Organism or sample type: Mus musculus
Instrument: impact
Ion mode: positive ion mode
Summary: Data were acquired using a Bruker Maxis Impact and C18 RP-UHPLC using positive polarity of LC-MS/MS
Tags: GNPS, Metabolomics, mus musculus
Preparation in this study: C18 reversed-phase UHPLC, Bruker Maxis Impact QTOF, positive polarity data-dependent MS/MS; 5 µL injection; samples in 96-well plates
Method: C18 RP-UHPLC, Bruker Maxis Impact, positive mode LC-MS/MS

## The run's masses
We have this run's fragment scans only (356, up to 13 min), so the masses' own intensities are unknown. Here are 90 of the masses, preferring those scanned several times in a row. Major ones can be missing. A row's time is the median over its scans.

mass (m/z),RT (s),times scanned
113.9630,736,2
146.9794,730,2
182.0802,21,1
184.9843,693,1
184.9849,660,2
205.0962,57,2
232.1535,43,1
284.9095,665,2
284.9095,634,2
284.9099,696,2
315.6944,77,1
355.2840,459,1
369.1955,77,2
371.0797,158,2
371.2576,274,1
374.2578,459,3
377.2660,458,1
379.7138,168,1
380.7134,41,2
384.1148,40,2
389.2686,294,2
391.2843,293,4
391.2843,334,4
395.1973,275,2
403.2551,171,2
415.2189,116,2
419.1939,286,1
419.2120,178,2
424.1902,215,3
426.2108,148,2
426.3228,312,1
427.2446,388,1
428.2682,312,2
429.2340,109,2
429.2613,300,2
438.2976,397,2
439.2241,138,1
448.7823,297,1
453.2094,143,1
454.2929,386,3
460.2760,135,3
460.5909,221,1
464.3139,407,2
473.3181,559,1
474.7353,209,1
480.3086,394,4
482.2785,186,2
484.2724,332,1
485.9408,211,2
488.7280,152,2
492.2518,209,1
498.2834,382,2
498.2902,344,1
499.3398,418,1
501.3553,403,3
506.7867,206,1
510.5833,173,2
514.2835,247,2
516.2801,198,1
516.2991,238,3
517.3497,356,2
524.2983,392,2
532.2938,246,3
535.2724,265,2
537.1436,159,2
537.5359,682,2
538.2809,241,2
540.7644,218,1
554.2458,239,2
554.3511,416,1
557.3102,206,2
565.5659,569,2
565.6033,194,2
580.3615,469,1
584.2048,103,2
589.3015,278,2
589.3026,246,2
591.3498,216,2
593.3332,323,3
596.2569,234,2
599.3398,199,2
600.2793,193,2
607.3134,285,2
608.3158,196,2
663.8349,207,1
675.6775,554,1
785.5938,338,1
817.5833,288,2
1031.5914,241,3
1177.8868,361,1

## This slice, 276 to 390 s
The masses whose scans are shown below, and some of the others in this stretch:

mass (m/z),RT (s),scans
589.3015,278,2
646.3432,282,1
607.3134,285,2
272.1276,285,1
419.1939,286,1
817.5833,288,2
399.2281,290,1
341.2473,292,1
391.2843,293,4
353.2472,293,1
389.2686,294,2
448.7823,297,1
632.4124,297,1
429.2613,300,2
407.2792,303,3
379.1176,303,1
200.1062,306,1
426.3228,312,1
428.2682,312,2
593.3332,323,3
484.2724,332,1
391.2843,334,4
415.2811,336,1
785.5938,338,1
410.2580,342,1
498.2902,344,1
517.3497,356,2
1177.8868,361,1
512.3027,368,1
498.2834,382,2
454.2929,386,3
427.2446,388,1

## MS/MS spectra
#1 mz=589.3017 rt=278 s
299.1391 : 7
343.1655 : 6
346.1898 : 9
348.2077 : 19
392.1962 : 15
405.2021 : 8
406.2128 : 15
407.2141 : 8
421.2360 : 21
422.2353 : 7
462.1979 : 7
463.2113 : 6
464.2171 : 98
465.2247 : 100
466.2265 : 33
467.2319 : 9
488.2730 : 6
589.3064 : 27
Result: Likely formula C33H40N4O6 ([M+H]+, ion C33H41N4O6+). Confidence 0.87. Class: Tetrapyrroles and derivatives.
Candidates for C33H40N4O6 [M+H]+, with the chance of each:
- CC=C1C(=CC2=NC(=Cc3[nH]c(CC4NC(=O)C(CC)=C4C)c(C)c3CCC(=O)O)C(CCC(=O)O)=C2C)NC(=O)C1C (in silico), p=0.13
- not listed, p=0.87
Peak formulas, by exact mass:
- 346.1898: C22H24N3O+
- 348.2077: C24H28O2+•
- 407.2141: C21H31N2O6+
- 462.1979: C26H28N3O5+
- 465.2247: C28H33O6+

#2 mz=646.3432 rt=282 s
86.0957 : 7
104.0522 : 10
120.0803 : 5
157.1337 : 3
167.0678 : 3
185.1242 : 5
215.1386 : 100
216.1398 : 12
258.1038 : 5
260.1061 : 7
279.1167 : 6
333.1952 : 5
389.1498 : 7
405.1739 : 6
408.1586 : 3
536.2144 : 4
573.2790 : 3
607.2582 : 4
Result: Small ions: 120.0803 C8H10N+, 86.0957 C5H12N+.

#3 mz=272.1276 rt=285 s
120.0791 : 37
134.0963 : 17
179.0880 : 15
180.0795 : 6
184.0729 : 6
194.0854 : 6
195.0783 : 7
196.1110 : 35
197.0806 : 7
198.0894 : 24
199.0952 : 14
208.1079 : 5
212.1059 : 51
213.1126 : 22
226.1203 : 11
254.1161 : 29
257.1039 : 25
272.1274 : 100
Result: Likely formula C16H17NO3 ([M+H]+, ion C16H18NO3+). Confidence 0.86.
Peak formulas, by exact mass:
- 120.0791: C8H10N+
- 134.0963: C9H12N+
- 180.0795: C13H10N+ (loss of C3H8O3)
- 195.0783: C14H11O+ (loss of C2H7NO2)
- 196.1110: C14H14N+ (loss of C2H4O3)
- 198.0894: C13H12NO+ (loss of C3H6O2)
- 208.1079: C12H16O3+•
- 212.1059: C14H14NO+ (loss of C2H4O2)
- 213.1126: C14H15NO+•
- 226.1203: C15H16NO+ (loss of CH2O2)
- 254.1161: C16H16NO2+ (loss of H2O)
- 257.1039: C15H15NO3+•
- 272.1274: C16H18NO3+ precursor

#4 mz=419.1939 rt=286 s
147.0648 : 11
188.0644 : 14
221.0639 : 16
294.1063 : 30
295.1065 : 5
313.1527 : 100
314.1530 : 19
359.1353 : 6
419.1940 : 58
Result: Tentative composition C23H28N2NaO4+. Confidence 0.64.
Peak formulas, by exact mass:
- 147.0648: C6H11O4+
- 221.0639: C9H12NNaO4+•
- 314.1530: C22H20NO+
- 359.1353: C20H20N2NaO3+ (loss of C3H8O)
- 419.1940: C23H28N2NaO4+ precursor

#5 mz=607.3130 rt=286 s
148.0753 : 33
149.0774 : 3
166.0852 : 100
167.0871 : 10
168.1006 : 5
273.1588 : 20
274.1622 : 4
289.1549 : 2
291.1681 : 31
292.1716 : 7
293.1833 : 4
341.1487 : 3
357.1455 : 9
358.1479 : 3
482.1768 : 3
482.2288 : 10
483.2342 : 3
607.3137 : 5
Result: Likely formula C33H42N4O7 ([M+H]+, ion C33H43N4O7+). Confidence 0.71.
Peak formulas, by exact mass:
- 148.0753: C9H10NO+
- 166.0852: C9H12NO2+
- 168.1006: C9H14NO2+
- 273.1588: C16H21N2O2+
- 291.1681: C16H23N2O3+
- 357.1455: C24H21O3+
- 482.2288: C31H32NO4+
- 607.3137: C33H43N4O7+ precursor

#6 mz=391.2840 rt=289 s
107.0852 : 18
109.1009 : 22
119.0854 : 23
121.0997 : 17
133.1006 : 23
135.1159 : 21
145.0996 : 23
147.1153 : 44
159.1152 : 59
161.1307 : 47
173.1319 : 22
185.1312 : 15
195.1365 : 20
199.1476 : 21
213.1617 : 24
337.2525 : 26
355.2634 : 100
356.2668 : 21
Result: Likely formula C24H38O4 ([M+H]+, ion C24H39O4+). Confidence 0.81. Class: Steroids and steroid derivatives.
Candidates, with the chance of each:
- CC(CCC(=O)O)C1CCC2C3CC(=O)C4CC(O)CCC4(C)C3CCC12C as [M+H]+, p=0.16
- 3beta,7beta-Dihydroxychol-5-en-24-oic Acid, CC(CCC(=O)O)C1CCC2C3C(O)C=C4CC(O)CCC4(C)C3CCC12C as [M+H]+, p=0.06
- Muricholic acid, CC(CCC(=O)O)C1CCC2C3C(O)C(O)C4CC(O)CCC4(C)C3CCC12C as [M+H-H2O]+, p=0.04
- 12alpha-hydroxy-3-oxo-5beta-cholan-24-oate, CC(CCC(=O)O)C1CCC2C3CCC4CC(=O)CCC4(C)C3CC(O)C12C as [M+H]+, p=0.04
- not listed, p=0.70
Peak formulas, by exact mass:
- 107.0852: C8H11+
- 109.1009: C8H13+
- 119.0854: C9H11+
- 121.0997: C9H13+
- 133.1006: C10H13+
- 135.1159: C10H15+
- 145.0996: C11H13+
- 147.1153: C11H15+
- 159.1152: C12H15+
- 161.1307: C12H17+
- 173.1319: C13H17+
- 185.1312: C14H17+
- 195.1365: C12H19O2+
- 199.1476: C15H19+
- 213.1617: C16H21+
- 337.2525: C24H33O+ (loss of 3 H2O)

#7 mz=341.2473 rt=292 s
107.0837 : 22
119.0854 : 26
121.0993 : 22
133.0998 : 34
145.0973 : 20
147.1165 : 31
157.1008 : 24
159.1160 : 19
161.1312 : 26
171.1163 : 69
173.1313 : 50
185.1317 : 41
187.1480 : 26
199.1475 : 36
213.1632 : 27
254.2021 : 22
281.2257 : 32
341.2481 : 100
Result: Tentative formulas, best first: C23H33O2+ 0.93. Under C23H33O2+: fragment formulas: 281.2257 C21H29+, 213.1632 C16H21+, 199.1475 C15H19+, 187.1480 C14H19+, 185.1317 C14H17+, 173.1313 C13H17+, 171.1163 C13H15+, 161.1312 C12H17+, 159.1160 C12H15+, 157.1008 C12H13+, 147.1165 C11H15+, 133.0998 C10H13+, 119.0854 C9H11+. Losses from the precursor: C2H4O2 to 281.2257.

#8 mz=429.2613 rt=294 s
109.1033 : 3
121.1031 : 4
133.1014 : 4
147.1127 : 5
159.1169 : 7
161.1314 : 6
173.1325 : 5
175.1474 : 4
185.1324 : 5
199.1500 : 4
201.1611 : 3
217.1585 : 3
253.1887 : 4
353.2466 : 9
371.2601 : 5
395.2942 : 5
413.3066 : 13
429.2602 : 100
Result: Tentative composition C24H38NaO5+.

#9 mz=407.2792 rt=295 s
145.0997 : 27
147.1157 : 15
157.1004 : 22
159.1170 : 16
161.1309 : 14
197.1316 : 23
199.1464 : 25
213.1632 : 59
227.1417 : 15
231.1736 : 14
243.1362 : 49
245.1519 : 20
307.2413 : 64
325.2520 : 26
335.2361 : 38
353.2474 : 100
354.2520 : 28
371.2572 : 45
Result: Level 2: 3-alpha-7-beta-12-keto | C24H38O5 | [M+H]+ | C12CC(=O)C3(C)C(C(C)CCC(=O)O)CCC3C1C(O)CC1CC(O)CCC12C.
Peak formulas, by exact mass:
- 145.0997: C11H13+
- 147.1157: C11H15+
- 157.1004: C12H13+
- 161.1309: C12H17+
- 197.1316: C15H17+
- 199.1464: C15H19+
- 213.1632: C16H21+
- 231.1736: C16H23O+
- 245.1519: C16H21O2+
- 307.2413: C23H31+
- 325.2520: C23H33O+
- 335.2361: C24H31O+
- 353.2474: C24H33O2+ (loss of 3 H2O)
- 371.2572: C24H35O3+ (loss of 2 H2O)

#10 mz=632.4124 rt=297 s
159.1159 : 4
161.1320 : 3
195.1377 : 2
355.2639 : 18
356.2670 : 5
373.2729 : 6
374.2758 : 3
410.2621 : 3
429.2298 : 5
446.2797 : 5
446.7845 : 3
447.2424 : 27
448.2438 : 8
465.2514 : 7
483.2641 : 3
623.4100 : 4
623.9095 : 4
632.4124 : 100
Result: Small ions: 161.1320 C12H17+, 159.1159 C12H15+.

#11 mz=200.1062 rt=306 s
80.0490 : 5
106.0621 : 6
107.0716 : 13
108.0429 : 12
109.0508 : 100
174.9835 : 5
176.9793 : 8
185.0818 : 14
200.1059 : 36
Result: [M+H]+ of C13H13NO; a weak lead is 3-(4-methylanilino)phenol, Cc1ccc(Nc2cccc(O)c2)cc1 or something close to it. Confidence 0.50.
Peak formulas, by exact mass:
- 80.0490: C5H6N+
- 107.0716: C7H9N+•
- 108.0429: C6H6NO+ (loss of C7H8)
- 109.0508: C6H7NO+•
- 185.0818: C12H11NO+•
- 200.1059: C13H14NO+ precursor

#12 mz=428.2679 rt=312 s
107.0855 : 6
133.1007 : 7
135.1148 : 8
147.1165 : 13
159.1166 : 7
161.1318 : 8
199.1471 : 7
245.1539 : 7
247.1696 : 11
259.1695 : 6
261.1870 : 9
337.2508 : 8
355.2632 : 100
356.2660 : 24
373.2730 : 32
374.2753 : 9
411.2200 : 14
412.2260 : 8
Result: Small ions: 161.1318 C12H17+, 159.1166 C12H15+, 147.1165 C11H15+, 133.1007 C10H13+, 107.0855 C8H11+.

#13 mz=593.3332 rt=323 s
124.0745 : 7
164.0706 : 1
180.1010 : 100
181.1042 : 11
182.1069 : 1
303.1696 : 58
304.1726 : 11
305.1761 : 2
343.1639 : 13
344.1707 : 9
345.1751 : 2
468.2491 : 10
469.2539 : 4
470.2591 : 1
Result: Tentatively Urobilinogen, CCC1=C(C)C(Cc2[nH]c(Cc3[nH]c(CC4NC(=O)C(C)=C4CC)c(C)c3CCC(=O)O)c(CCC(=O)O)c2C)NC1=O (C33H44N4O6, [M+H]+). Confidence 0.65. Class: Tetrapyrroles and derivatives.
Candidates for C33H44N4O6 [M+H]+, with the chance of each:
- Urobilinogen, CCC1=C(C)C(Cc2[nH]c(Cc3[nH]c(CC4NC(=O)C(C)=C4CC)c(C)c3CCC(=O)O)c(CCC(=O)O)c2C)NC1=O, p=0.65
- CCC1=C(C)C(Cc2[nH]c(Cc3[nH]c(CC4NC(=O)C(CC)=C4C)c(C)c3CCC(=O)O)c(CCC(=O)O)c2C)NC1=O, p=0.06
- not listed, p=0.29
Peak formulas, by exact mass:
- 124.0745: C7H10NO+
- 180.1010: C10H14NO2+
- 303.1696: C17H23N2O3+
- 343.1639: C19H23N2O4+

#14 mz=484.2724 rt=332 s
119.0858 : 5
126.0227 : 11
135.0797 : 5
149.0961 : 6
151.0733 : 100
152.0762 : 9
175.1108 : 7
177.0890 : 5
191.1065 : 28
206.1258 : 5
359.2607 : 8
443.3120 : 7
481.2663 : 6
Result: Composition C25H42NO6S+; not identified further. This scan alone may not settle the call. Much of the strong signal is not assigned to this ion.

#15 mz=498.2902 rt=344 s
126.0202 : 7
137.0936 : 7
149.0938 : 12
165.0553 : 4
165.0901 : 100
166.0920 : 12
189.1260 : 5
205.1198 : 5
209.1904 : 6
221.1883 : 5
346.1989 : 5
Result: Tentative composition C26H44NO6S+. This scan alone may not settle the call. Confidence 0.67.
Peak formulas, by exact mass:
- 126.0202: C2H8NO3S+
- 165.0901: C10H13O2+
- 189.1260: C13H17O+
- 221.1883: C15H25O+
- 346.1989: C20H28NO4+

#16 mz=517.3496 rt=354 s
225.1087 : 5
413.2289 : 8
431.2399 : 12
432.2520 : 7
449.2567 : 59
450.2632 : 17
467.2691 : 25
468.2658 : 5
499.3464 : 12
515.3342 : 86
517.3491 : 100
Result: Tentative composition C29H50NaO6+. This scan alone may not settle the call.

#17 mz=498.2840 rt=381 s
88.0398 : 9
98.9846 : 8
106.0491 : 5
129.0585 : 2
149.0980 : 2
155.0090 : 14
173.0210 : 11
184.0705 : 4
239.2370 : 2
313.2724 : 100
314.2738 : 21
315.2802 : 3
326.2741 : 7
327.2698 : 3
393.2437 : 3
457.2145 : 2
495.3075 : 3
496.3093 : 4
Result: Tentative composition C22H45NO9P+. Confidence 0.81. Class: Glycerophospholipids. This scan alone may not settle the call.
Peak formulas, by exact mass:
- 106.0491: C3H8NO3+
- 155.0090: C3H8O5P+
- 313.2724: C19H37O3+

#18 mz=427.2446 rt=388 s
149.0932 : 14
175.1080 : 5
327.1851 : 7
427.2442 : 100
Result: Tentative composition C24H36NaO5+. Confidence 0.71.
Peak formulas, by exact mass:
- 149.0932: C8H14NaO+
- 175.1080: C10H16NaO+
- 427.2442: C24H36NaO5+ precursor

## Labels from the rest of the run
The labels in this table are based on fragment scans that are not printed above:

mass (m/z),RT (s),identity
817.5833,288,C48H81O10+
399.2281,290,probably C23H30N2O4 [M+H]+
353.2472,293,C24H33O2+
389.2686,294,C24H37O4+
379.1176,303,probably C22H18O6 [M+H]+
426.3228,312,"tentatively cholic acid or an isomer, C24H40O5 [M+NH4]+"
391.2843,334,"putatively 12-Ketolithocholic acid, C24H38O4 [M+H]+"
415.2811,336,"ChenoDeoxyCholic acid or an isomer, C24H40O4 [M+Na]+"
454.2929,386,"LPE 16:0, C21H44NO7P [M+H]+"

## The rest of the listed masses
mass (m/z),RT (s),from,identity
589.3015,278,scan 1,probably C33H40N4O6 [M+H]+
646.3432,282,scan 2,no label
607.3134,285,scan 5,probably C33H42N4O7 [M+H]+
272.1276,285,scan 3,probably C16H17NO3 [M+H]+
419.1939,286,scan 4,tentatively C23H28N2NaO4+
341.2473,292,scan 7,no label
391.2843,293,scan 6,probably C24H38O4 [M+H]+
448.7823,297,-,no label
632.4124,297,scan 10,no label
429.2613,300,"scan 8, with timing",probably [M+Na]+ of the molecule that gives 407.2792 (putatively 3-alpha-7-beta-12-keto)
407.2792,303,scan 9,"putatively 3-alpha-7-beta-12-keto, C24H38O5 [M+H]+"
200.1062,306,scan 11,"tentatively 3-(4-methylanilino)phenol or an isomer, C13H13NO [M+H]+"
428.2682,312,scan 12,no label
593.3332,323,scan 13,"tentatively Urobilinogen, C33H44N4O6 [M+H]+"
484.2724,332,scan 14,probably C25H42NO6S+ (the spectrum may be mixed)
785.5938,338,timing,probably [2M+H]+ of the molecule that gives 415.2811 (ChenoDeoxyCholic acid or an isomer)
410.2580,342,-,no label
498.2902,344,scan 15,tentatively C26H44NO6S+
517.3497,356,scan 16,tentatively C29H50NaO6+
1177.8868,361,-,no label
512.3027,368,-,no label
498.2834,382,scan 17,tentatively C22H45NO9P+
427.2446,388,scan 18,tentatively C24H36NaO5+

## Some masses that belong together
- At 303 s, 2 masses probably come from one molecule, putatively 3-alpha-7-beta-12-keto (C24H38O5): 407.2792 [M+H]+ and 429.2613 [M+Na]+.
- At 336 s, 2 masses probably come from one molecule, ChenoDeoxyCholic acid or an isomer (C24H40O4): 415.2811 [M+Na]+ and 785.5938 [2M+H]+.